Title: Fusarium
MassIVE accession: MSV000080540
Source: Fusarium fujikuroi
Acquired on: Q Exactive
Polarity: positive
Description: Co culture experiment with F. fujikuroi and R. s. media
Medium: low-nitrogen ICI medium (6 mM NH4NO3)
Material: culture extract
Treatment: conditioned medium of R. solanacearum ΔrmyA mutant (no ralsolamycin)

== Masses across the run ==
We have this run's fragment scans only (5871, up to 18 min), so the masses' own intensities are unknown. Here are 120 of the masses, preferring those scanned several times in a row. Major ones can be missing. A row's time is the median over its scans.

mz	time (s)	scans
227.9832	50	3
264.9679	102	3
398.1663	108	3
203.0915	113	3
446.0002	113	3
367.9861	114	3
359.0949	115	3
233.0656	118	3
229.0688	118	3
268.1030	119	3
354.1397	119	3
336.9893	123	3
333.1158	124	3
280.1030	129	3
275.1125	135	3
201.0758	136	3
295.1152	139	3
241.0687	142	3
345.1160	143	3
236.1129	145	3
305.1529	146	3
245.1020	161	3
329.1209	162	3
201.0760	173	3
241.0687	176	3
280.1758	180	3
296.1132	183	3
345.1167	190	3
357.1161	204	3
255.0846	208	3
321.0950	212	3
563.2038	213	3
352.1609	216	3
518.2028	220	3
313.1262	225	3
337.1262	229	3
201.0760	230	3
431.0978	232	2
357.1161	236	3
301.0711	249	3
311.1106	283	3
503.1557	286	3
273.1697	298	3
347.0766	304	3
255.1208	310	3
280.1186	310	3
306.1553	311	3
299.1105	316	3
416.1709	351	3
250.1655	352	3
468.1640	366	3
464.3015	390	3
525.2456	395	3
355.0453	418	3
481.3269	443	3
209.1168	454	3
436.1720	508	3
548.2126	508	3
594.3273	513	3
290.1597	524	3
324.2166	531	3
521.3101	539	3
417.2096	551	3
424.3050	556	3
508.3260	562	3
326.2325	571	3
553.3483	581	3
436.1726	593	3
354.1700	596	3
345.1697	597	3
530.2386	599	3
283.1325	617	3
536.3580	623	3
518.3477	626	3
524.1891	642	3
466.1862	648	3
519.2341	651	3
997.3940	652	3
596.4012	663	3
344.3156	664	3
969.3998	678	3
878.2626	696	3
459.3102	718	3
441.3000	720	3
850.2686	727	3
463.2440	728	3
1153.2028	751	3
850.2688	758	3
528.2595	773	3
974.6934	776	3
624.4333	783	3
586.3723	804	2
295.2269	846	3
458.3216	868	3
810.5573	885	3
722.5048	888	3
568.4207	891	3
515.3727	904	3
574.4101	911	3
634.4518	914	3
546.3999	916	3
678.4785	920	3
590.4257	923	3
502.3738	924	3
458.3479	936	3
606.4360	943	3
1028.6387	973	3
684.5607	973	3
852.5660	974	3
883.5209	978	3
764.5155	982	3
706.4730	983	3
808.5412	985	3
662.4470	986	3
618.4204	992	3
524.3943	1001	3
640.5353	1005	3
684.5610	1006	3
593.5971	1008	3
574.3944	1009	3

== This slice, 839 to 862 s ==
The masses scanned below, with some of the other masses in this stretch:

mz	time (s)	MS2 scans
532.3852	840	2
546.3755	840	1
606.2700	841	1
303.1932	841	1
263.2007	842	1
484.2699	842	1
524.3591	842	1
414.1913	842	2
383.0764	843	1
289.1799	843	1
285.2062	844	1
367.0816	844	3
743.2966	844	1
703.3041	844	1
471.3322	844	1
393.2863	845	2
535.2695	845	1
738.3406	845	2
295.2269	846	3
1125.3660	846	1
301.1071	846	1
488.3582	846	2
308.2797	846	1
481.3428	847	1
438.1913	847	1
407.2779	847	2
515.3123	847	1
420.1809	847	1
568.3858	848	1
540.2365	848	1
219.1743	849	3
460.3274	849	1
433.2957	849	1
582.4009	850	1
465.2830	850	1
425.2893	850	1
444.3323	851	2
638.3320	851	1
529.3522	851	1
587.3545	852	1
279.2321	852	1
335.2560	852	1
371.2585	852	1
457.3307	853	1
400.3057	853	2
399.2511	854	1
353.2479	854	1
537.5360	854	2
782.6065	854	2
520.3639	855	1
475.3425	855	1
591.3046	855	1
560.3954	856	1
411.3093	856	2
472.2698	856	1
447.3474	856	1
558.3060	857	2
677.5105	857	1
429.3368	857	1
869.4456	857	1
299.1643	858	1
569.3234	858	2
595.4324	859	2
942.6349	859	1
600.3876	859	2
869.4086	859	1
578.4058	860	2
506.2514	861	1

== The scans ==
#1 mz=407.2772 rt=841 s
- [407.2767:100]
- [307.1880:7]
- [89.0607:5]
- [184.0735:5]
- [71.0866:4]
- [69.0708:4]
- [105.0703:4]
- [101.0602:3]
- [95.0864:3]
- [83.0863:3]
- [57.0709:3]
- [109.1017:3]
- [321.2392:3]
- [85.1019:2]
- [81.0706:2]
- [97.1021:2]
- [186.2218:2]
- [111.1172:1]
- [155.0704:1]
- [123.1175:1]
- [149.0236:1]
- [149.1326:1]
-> Fragments with one fitting formula: 149.1326 C11H17+, 123.1175 C9H15+, 111.1172 C8H15+, 109.1017 C8H13+, 105.0703 C8H9+, 101.0602 C5H9O2+, 97.1021 C7H13+, 95.0864 C7H11+, 89.0607 C4H9O2+, 85.1019 C6H13+, 83.0863 C6H11+, 81.0706 C6H9+, 69.0708 C5H9+, 57.0709 C4H9+. Commonly read as 89.0607 (polyethylene glycol unit), though other structures fit. No confident formula. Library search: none.

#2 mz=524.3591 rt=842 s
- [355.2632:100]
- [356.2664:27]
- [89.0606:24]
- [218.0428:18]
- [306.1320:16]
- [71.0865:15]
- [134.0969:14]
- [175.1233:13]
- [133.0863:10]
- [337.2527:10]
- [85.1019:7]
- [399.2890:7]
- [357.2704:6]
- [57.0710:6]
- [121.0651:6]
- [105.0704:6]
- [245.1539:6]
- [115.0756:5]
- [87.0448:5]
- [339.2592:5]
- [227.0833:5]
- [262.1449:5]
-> Ion formula probably C29H50NO7+. Some main peaks are unassigned, so the spectrum may be mixed.

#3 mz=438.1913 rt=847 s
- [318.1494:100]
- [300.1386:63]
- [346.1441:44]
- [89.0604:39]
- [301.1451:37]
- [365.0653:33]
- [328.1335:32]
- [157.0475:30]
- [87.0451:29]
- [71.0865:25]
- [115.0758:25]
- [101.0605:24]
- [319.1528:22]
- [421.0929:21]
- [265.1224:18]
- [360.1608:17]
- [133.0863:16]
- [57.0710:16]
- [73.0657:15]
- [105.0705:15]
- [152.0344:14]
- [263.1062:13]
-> Ion formula probably C25H28NO6+.
Ranked candidates for C25H27NO6 [M+H]+:
  COC(=O)C1=C(C)N(c2ccc(OC)cc2)C(C)=C(C(=O)OC)C1c1ccc(OC)cc1 (14%)
  other (86%)
Peaks:
  57.0710 C4H9+
  71.0865 C5H11+
  73.0657 C4H9O+
  87.0451 C4H7O2+
  101.0605 C5H9O2+
  105.0705 C8H9+
  115.0758 C6H11O2+
  152.0344 C7H6NO3+
  265.1224 C18H17O2+
  300.1386 C21H18NO+
  301.1451 C18H21O4+
  318.1494 C21H20NO2+
  328.1335 C22H18NO2+
  346.1441 C22H20NO3+ loss of C3H8O3
  360.1608 C23H22NO3+ loss of C2H6O3

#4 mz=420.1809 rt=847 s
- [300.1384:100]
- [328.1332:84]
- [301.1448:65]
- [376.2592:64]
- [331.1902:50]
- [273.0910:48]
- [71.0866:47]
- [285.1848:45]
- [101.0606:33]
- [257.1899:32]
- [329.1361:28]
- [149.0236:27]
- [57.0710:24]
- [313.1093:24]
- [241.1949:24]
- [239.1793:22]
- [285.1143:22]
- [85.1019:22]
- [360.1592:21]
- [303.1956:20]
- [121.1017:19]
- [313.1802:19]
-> Ion C25H26NO5+, likely [M+H]+ of C25H25NO5; structure open.
Peaks:
  57.0710 C4H9+
  71.0866 C5H11+
  85.1019 C6H13+
  101.0606 C5H9O2+
  121.1017 C9H13+
  149.0236 C8H5O3+
  273.0910 C19H13O2+
  285.1143 C17H17O4+
  300.1384 C21H18NO+
  301.1448 C18H21O4+
  313.1093 C18H17O5+
  328.1332 C22H18NO2+ loss of C3H8O3
  360.1592 C23H22NO3+ loss of C2H4O2

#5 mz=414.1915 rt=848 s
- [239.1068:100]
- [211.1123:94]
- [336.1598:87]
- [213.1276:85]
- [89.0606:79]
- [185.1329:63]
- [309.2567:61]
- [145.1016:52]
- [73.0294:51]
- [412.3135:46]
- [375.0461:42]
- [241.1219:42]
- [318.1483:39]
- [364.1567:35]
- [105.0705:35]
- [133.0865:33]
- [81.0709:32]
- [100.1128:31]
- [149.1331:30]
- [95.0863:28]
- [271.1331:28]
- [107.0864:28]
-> Ion C23H28NO6+, likely [M+H]+ of C23H27NO6; structure open.
Peaks:
  73.0294 C3H5O2+
  81.0709 C6H9+
  95.0863 C7H11+
  100.1128 C6H14N+
  105.0705 C8H9+
  107.0864 C8H11+
  145.1016 C11H13+
  149.1331 C11H17+
  185.1329 C14H17+
  211.1123 C15H15O+
  213.1276 C15H17O+
  239.1068 C16H15O2+
  271.1331 C17H19O3+
  318.1483 C18H22O5+•
  336.1598 C21H22NO3+ loss of C2H6O3
  364.1567 C22H22NO4+

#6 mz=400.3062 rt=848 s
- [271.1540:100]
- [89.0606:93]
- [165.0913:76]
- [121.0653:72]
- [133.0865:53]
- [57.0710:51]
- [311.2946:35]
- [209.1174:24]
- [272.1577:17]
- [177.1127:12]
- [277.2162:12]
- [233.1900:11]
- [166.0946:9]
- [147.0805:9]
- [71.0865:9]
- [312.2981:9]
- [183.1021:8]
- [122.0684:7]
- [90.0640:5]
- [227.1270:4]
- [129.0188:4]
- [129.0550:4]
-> Likely Triton X-45(n=4), CC(C)(C)CC(C)(C)c1ccc(OCCOCCOCCOCCO)cc1 (C22H38O5, [M+NH4]+). Class: Benzene and substituted derivatives.
Ranked candidates for C22H38O5 [M+NH4]+:
  Triton X-45(n=4), CC(C)(C)CC(C)(C)c1ccc(OCCOCCOCCOCCO)cc1 (77%)
  other (23%)
Peaks:
  57.0710 C4H9+
  71.0865 C5H11+
  121.0653 C8H9O+
  147.0805 C10H11O+
  165.0913 C10H13O2+
  183.1021 C10H15O3+
  209.1174 C12H17O3+
  271.1540 C14H23O5+
  311.2946 C20H39O2+ loss of C2H3NO3

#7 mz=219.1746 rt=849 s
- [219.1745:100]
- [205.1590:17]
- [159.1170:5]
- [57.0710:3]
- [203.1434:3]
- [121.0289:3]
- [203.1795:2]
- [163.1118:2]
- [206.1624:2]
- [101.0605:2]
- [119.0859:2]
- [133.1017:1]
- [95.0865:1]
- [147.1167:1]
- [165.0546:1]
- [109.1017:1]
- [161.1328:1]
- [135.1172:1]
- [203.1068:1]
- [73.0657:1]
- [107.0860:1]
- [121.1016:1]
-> Ion formula C15H23O+; adduct and structure open.
Peaks:
  57.0710 C4H9+
  73.0657 C4H9O+
  95.0865 C7H11+
  107.0860 C8H11+
  109.1017 C8H13+
  119.0859 C9H11+
  121.1016 C9H13+ loss of C6H10O
  133.1017 C10H13+ loss of C5H10O
  135.1172 C10H15+ loss of C5H8O
  147.1167 C11H15+ loss of C4H8O
  159.1170 C12H15+ loss of C3H8O
  161.1328 C12H17+ loss of C3H6O
  163.1118 C11H15O+ loss of C4H8
  203.1434 C14H19O+ loss of CH4
  205.1590 C14H21O+ loss of CH2
  219.1745 precursor

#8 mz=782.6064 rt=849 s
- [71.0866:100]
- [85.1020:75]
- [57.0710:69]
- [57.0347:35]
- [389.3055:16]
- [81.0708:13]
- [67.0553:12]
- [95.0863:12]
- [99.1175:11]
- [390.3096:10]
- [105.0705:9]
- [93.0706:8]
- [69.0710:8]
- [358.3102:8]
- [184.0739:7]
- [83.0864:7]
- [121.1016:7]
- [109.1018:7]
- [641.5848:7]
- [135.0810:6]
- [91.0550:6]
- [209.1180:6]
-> Ion formula probably C45H85NO7P+. Class: Glycerophospholipids.
Peaks:
  57.0347 C3H5O+
  57.0710 C4H9+
  67.0553 C5H7+
  69.0710 C5H9+
  71.0866 C5H11+
  81.0708 C6H9+
  83.0864 C6H11+
  85.1020 C6H13+
  91.0550 C7H7+
  93.0706 C7H9+
  95.0863 C7H11+
  99.1175 C7H15+
  105.0705 C8H9+
  109.1018 C8H13+
  121.1016 C9H13+
  135.0810 C9H11O+
  184.0739 C5H15NO4P+
  209.1180 C12H17O3+
  358.3102 C24H40NO+
  389.3055 C25H41O3+

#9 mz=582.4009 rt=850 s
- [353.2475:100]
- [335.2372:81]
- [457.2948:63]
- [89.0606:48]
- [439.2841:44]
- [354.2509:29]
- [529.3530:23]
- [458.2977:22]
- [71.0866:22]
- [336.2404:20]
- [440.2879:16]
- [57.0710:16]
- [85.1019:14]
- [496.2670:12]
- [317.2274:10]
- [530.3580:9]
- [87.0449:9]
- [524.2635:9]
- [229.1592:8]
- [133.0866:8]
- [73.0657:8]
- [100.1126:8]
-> Ion C32H56NO8+, likely [M+NH4]+ of C32H52O8; structure open. Some main peaks are unassigned, so the spectrum may be mixed.

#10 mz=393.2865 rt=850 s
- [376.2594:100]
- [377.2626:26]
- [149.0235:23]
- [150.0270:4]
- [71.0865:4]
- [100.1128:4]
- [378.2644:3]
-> Ion formula probably C21H37N4O3+.
Ranked candidates for C21H33N3O3 [M+NH4]+:
  CC(C)(C)C(=O)Nc1cc(NC(=O)C(C)(C)C)cc(NC(=O)C(C)(C)C)c1 (25%)
  other (75%)
Peaks:
  71.0865 C5H11+
  149.0235 C8H5O3+
  376.2594 C21H34N3O3+ loss of NH3

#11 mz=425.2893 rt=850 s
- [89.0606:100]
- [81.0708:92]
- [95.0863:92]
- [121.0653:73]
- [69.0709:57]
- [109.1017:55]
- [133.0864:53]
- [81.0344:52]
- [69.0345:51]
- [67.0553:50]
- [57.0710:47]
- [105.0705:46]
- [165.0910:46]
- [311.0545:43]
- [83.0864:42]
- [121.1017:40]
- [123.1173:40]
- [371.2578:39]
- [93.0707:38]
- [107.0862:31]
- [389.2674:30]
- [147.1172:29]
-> Ion C24H41O6+, likely [M+H]+ of C24H40O6; structure open.
Peaks:
  57.0710 C4H9+
  67.0553 C5H7+
  69.0345 C4H5O+
  69.0709 C5H9+
  81.0344 C5H5O+
  81.0708 C6H9+
  83.0864 C6H11+
  93.0707 C7H9+
  95.0863 C7H11+
  105.0705 C8H9+
  107.0862 C8H11+
  109.1017 C8H13+
  121.0653 C8H9O+
  121.1017 C9H13+
  123.1173 C9H15+
  147.1172 C11H15+
  165.0910 C10H13O2+
  371.2578 C24H35O3+ loss of 3 H2O

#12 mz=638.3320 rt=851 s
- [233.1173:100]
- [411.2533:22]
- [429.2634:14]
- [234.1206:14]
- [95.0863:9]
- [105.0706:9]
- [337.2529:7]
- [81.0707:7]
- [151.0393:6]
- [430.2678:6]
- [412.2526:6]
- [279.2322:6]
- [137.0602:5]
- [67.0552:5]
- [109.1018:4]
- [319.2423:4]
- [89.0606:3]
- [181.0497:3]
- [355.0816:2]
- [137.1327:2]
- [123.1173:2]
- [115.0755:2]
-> Fragments with one fitting formula: 105.0706 C8H9+, 95.0863 C7H11+, 81.0707 C6H9+, 67.0552 C5H7+. Formula candidates: C36H48NO9+, score 0.37. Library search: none.

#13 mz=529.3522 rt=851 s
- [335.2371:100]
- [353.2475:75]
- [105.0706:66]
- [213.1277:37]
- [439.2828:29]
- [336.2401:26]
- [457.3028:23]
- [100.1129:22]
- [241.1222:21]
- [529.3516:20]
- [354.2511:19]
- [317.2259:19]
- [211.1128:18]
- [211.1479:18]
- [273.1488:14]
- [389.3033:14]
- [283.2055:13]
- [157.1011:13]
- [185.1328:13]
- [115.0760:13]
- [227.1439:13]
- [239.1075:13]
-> Appears at about the same time as scan 9, and together they fit one molecule, C32H52O8, as [M+NH4]+ there and [M+H-2H2O]+ here. The ion is then C32H49O6+.
Peaks:
  105.0706 C8H9+
  115.0760 C6H11O2+
  157.1011 C12H13+
  185.1328 C14H17+
  211.1128 C15H15O+
  211.1479 C16H19+
  213.1277 C15H17O+
  227.1439 C16H19O+
  239.1075 C16H15O2+
  241.1222 C16H17O2+
  273.1488 C17H21O3+
  283.2055 C20H27O+
  335.2371 C24H31O+
  353.2475 C24H33O2+
  529.3516 precursor

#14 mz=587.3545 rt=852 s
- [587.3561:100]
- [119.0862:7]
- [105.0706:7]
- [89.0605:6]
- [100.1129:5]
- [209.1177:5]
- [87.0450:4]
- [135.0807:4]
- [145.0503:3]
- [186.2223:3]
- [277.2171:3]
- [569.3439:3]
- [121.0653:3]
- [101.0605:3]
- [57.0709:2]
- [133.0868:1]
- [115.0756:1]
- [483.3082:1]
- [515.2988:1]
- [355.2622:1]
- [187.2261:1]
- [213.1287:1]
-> Comes out with scan 9, and together they fit one molecule, C32H52O8, as [M+NH4]+ there and [M+Na]+ here. From this scan alone: Fragments with one fitting formula: 133.0868 C6H13O3+, 121.0653 C8H9O+, 119.0862 C9H11+, 105.0706 C8H9+, 101.0605 C5H9O2+, 100.1129 C6H14N+, 89.0605 C4H9O2+, 87.0450 C4H7O2+. Commonly read as 133.0868 (polyethylene glycol unit), 89.0605 (polyethylene glycol unit), though other structures fit. Formula candidates: C29H51N2O10+, score 0.48. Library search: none.

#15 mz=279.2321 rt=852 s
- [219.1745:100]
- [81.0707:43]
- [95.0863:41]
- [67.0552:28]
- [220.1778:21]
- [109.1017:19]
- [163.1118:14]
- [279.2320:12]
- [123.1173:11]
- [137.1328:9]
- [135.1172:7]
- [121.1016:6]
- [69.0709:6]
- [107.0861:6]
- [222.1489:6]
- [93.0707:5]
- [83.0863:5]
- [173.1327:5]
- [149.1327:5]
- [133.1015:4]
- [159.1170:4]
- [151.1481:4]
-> Ion formula C18H31O2+; adduct and structure open.
Peaks:
  67.0552 C5H7+
  69.0709 C5H9+
  81.0707 C6H9+
  83.0863 C6H11+
  93.0707 C7H9+
  95.0863 C7H11+
  107.0861 C8H11+
  109.1017 C8H13+
  121.1016 C9H13+
  123.1173 C9H15+
  133.1015 C10H13+
  135.1172 C10H15+
  137.1328 C10H17+
  149.1327 C11H17+
  163.1118 C11H15O+
  219.1745 C15H23O+ loss of C3H8O
  279.2320 precursor

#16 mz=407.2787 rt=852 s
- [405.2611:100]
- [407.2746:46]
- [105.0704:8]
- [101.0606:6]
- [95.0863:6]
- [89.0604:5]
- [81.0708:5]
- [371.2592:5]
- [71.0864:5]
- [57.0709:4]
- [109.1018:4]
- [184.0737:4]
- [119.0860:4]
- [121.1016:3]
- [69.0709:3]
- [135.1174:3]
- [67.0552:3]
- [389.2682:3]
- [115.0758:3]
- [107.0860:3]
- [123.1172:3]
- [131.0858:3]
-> Ion formula probably C24H39O5+. This ion alone may not settle the call.

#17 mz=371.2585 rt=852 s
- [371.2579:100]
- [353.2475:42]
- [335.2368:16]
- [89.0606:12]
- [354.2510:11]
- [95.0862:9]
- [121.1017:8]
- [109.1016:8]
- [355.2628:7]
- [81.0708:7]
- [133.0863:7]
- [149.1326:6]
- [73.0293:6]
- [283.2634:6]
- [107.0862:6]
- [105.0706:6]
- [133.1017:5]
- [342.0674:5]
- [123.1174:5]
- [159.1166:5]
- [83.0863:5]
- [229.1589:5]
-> Ion formula C24H35O3+; adduct and structure open. Class: Steroids and steroid derivatives.
Peaks:
  73.0293 C3H5O2+
  81.0708 C6H9+
  83.0863 C6H11+
  95.0862 C7H11+
  105.0706 C8H9+
  107.0862 C8H11+
  109.1016 C8H13+
  121.1017 C9H13+
  123.1174 C9H15+
  133.1017 C10H13+
  149.1326 C11H17+
  159.1166 C12H15+
  229.1589 C16H21O+
  335.2368 C24H31O+ loss of 2 H2O
  353.2475 C24H33O2+ loss of H2O
  371.2579 precursor

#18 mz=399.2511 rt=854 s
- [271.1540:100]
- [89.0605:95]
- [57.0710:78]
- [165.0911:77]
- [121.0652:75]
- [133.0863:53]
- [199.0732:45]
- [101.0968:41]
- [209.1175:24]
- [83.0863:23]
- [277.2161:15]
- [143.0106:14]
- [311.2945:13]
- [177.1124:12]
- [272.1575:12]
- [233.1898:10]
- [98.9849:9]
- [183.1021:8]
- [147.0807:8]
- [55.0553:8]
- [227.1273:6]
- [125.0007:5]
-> Ion formula C18H40O7P+; adduct and structure open.
Peaks:
  55.0553 C4H7+
  57.0710 C4H9+
  83.0863 C6H11+
  89.0605 C4H9O2+
  98.9849 H4O4P+
  101.0968 C6H13O+
  121.0652 C8H9O+
  125.0007 C2H6O4P+
  133.0863 C6H13O3+
  143.0106 C2H8O5P+
  147.0807 C10H11O+
  165.0911 C10H13O2+
  177.1124 C8H17O4+
  183.1021 C10H15O3+
  199.0732 C6H16O5P+
  209.1175 C12H17O3+
  233.1898 C16H25O+

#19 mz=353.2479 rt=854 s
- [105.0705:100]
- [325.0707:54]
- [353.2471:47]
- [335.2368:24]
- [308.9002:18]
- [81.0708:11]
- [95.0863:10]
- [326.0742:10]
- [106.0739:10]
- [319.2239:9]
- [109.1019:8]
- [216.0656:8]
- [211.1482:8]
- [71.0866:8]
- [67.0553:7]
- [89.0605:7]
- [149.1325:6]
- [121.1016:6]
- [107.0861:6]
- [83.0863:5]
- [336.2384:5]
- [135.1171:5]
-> Ion formula probably C24H33O2+.
Peaks:
  67.0553 C5H7+
  71.0866 C5H11+
  81.0708 C6H9+
  83.0863 C6H11+
  95.0863 C7H11+
  105.0705 C8H9+
  107.0861 C8H11+
  109.1019 C8H13+
  121.1016 C9H13+
  135.1171 C10H15+
  149.1325 C11H17+
  211.1482 C16H19+
  335.2368 C24H31O+ loss of H2O
  353.2471 precursor

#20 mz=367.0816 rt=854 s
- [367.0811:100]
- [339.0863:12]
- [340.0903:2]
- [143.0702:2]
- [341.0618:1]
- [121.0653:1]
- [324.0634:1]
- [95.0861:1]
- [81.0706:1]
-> Ion formula probably C20H15O7+.
Ranked candidates for C20H14O7 [M+H]+:
  6,8-O-Dimethylversicolorin A, COc1cc(OC)c2c(c1)C(=O)c1cc3c(c(O)c1C2=O)C1C=COC1O3 (23%)
  6-deoxybikaverin, COC1=CC(=O)c2c(cc3oc4cc(OC)cc(C)c4c(=O)c3c2O)C1=O (6%)
  other (71%)
Peaks:
  121.0653 C8H9O+
  339.0863 C19H15O6+ loss of CO
  367.0811 precursor

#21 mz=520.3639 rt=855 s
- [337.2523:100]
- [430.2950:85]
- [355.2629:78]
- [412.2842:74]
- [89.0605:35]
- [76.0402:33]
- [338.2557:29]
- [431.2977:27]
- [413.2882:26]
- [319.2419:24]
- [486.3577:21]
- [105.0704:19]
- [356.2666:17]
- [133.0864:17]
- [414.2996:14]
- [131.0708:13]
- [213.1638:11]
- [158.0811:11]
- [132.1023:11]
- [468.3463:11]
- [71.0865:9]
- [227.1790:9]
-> Ion formula probably C30H50NO6+.
Peaks:
  71.0865 C5H11+
  76.0402 C2H6NO2+
  105.0704 C8H9+
  131.0708 C6H11O3+
  132.1023 C6H14NO2+
  158.0811 C7H12NO3+
  213.1638 C16H21+
  355.2629 C24H35O2+
  412.2842 C23H40O6+•
  430.2950 C26H40NO4+ loss of C4H10O2
  468.3463 C27H48O6+•

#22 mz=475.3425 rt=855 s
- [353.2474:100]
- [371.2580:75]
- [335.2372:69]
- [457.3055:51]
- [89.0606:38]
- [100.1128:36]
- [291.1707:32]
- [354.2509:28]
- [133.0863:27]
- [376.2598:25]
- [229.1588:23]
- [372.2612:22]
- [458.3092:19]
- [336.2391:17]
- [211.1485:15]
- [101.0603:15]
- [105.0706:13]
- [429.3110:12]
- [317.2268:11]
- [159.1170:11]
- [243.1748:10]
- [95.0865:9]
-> Ion formula probably C29H47O5+. Some main peaks are unassigned, so the spectrum may be mixed.

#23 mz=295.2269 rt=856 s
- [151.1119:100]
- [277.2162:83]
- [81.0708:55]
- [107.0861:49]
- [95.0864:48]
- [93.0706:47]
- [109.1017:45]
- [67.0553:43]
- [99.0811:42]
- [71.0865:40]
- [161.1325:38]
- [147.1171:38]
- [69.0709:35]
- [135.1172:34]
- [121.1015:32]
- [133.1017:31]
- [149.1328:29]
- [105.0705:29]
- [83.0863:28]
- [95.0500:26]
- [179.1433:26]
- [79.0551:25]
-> A weak lead: FA 18:3;O, C18H30O3, [M+H]+.
Peaks:
  67.0553 C5H7+
  69.0709 C5H9+
  71.0865 C5H11+
  79.0551 C6H7+
  81.0708 C6H9+
  83.0863 C6H11+
  93.0706 C7H9+
  95.0500 C6H7O+
  95.0864 C7H11+
  99.0811 C6H11O+
  105.0705 C8H9+
  107.0861 C8H11+
  109.1017 C8H13+
  121.1015 C9H13+
  133.1017 C10H13+
  135.1172 C10H15+
  147.1171 C11H15+
  149.1328 C11H17+
  151.1119 C10H15O+
  161.1325 C12H17+
  179.1433 C12H19O+
  277.2162 C18H29O2+ loss of H2O

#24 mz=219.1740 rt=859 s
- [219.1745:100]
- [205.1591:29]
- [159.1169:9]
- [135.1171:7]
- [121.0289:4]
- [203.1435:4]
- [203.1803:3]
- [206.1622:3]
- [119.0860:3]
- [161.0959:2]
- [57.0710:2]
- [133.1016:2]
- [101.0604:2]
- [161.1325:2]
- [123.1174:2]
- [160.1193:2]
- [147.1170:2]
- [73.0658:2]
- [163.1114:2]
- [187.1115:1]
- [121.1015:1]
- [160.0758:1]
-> Ion formula C15H23O+; adduct and structure open.
Ranked candidates for C15H24O2 [M+H-H2O]+:
  2,6-di-tert-butyl-4-methoxyphenol, COc1cc(C(C)(C)C)c(O)c(C(C)(C)C)c1 (12%)
  3,5-Di-tert-butyl-4-hydroxybenzyl alcohol, CC(C)(C)c1cc(CO)cc(C(C)(C)C)c1O (10%)
  other (78%)
Peaks:
  57.0710 C4H9+
  73.0658 C4H9O+
  119.0860 C9H11+
  121.1015 C9H13+ loss of C6H10O
  123.1174 C9H15+ loss of C6H8O
  133.1016 C10H13+ loss of C5H10O
  135.1171 C10H15+ loss of C5H8O
  147.1170 C11H15+ loss of C4H8O
  159.1169 C12H15+ loss of C3H8O
  161.0959 C11H13O+ loss of C4H10
  161.1325 C12H17+ loss of C3H6O
  203.1435 C14H19O+ loss of CH4
  205.1591 C14H21O+ loss of CH2
  219.1745 precursor

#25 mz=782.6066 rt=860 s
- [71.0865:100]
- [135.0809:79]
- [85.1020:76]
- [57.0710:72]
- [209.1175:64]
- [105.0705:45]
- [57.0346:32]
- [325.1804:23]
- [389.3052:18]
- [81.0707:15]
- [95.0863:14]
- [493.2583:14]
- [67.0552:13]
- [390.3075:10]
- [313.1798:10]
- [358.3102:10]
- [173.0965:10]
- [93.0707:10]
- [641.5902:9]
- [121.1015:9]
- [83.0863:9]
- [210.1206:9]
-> Ion formula probably C45H85NO7P+. Class: Glycerophospholipids.
Peaks:
  57.0346 C3H5O+
  57.0710 C4H9+
  67.0552 C5H7+
  71.0865 C5H11+
  81.0707 C6H9+
  83.0863 C6H11+
  85.1020 C6H13+
  93.0707 C7H9+
  95.0863 C7H11+
  105.0705 C8H9+
  121.1015 C9H13+
  135.0809 C9H11O+
  173.0965 C12H13O+
  209.1175 C12H17O3+
  325.1804 C21H25O3+
  358.3102 C24H40NO+
  389.3052 C25H41O3+
  641.5902 C43H77O3+

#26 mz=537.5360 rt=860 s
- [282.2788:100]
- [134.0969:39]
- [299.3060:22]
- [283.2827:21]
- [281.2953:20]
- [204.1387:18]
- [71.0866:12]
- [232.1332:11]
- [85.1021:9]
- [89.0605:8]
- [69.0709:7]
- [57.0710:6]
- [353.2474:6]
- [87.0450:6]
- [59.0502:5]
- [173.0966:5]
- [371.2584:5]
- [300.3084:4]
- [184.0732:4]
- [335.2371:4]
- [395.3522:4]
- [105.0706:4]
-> Ion formula probably C34H69N2O2+.

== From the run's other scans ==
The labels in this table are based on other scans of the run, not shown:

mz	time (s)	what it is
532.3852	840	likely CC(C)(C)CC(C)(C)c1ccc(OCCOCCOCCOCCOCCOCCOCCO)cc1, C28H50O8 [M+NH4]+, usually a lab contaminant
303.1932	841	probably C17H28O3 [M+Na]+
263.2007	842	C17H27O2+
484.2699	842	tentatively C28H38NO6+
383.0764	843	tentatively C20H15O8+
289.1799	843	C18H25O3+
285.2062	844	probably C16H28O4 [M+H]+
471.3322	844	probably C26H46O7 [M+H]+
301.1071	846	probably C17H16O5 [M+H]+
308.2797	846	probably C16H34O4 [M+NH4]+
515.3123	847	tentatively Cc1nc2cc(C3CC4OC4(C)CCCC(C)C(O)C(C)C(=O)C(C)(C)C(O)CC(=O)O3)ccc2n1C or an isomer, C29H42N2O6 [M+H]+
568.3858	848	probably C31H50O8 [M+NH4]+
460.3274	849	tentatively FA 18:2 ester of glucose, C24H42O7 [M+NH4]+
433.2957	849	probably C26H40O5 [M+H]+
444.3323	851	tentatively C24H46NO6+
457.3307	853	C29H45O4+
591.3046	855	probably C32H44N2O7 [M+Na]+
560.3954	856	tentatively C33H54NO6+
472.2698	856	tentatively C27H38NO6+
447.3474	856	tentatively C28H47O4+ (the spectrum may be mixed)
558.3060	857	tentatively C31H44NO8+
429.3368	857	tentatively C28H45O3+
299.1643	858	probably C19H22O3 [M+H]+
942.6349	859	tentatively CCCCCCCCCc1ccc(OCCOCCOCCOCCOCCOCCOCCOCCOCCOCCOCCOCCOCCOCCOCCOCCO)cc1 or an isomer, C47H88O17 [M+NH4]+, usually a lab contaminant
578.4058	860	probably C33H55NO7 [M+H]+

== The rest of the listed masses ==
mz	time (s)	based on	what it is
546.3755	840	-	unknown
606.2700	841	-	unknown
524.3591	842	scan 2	tentatively C29H50NO7+ (the spectrum may be mixed)
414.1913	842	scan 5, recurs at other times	probably C23H27NO6 [M+H]+ (perhaps background, or a peak's tail)
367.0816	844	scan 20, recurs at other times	tentatively C20H15O7+ (perhaps background, or a peak's tail)
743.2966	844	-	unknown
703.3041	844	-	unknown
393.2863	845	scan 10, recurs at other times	tentatively C21H37N4O3+ (perhaps background, or a peak's tail)
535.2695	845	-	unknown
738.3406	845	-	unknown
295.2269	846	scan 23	tentatively FA 18:3;O, C18H30O3 [M+H]+
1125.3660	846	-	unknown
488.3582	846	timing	probably [M+NH4]+ of the molecule that gives 471.3322 (C26H46O7)
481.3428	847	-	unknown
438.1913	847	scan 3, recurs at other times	tentatively C25H28NO6+ (perhaps background, or a peak's tail)
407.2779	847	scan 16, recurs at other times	tentatively C24H39O5+ (perhaps background, or a peak's tail)
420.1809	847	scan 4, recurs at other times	probably C25H25NO5 [M+H]+ (perhaps background, or a peak's tail)
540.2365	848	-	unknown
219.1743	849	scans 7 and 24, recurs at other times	C15H23O+ (perhaps background, or a peak's tail)
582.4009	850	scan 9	probably C32H52O8 [M+NH4]+ (the spectrum may be mixed)
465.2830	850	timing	probably [M+Na]+ of the molecule that gives 460.3274 (tentatively FA 18:2 ester of glucose)
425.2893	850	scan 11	probably C24H40O6 [M+H]+
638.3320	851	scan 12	unknown
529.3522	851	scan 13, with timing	probably [M+H-2H2O]+ of the molecule that gives 582.4009 (C32H52O8)
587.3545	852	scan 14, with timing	probably [M+Na]+ of the molecule that gives 582.4009 (C32H52O8)
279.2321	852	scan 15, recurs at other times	C18H31O2+ (perhaps background, or a peak's tail)
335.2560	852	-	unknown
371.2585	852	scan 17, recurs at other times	C24H35O3+ (perhaps background, or a peak's tail)
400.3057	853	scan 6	likely Triton X-45(n=4), C22H38O5 [M+NH4]+, usually a lab contaminant
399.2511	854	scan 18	C18H40O7P+
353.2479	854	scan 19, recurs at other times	tentatively C24H33O2+ (perhaps background, or a peak's tail)
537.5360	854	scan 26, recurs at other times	tentatively C34H69N2O2+ (perhaps background, or a peak's tail)
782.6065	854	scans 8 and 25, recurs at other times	tentatively C45H85NO7P+ (perhaps background, or a peak's tail)
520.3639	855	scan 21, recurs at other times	tentatively C30H50NO6+ (perhaps background, or a peak's tail)
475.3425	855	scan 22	tentatively C29H47O5+ (the spectrum may be mixed)
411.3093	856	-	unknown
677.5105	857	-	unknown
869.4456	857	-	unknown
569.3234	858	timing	probably [M+H]+ of the molecule that gives 591.3046 (C32H44N2O7)
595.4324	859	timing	probably [M+NH4]+ of the molecule that gives 578.4058 (C33H55NO7)
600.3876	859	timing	probably [M+Na]+ of the molecule that gives 578.4058 (C33H55NO7)
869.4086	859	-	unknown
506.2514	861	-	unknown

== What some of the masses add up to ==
- At 844 s, 2 masses probably come from one molecule, C26H46O7: 471.3322 [M+H]+ and 488.3582 [M+NH4]+.
- At 849 s, 2 masses probably come from one molecule, tentatively FA 18:2 ester of glucose (C24H42O7): 460.3274 [M+NH4]+ and 465.2830 [M+Na]+.
- At 850 s, 3 masses probably come from one molecule, C32H52O8: 582.4009 [M+NH4]+, 587.3545 [M+Na]+ and 529.3522 [M+H-2H2O]+.
- At 855 s, 2 masses probably come from one molecule, C32H44N2O7: 591.3046 [M+Na]+ and 569.3234 [M+H]+.
- At 860 s, 3 masses probably come from one molecule, C33H55NO7: 578.4058 [M+H]+, 600.3876 [M+Na]+ and 595.4324 [M+NH4]+.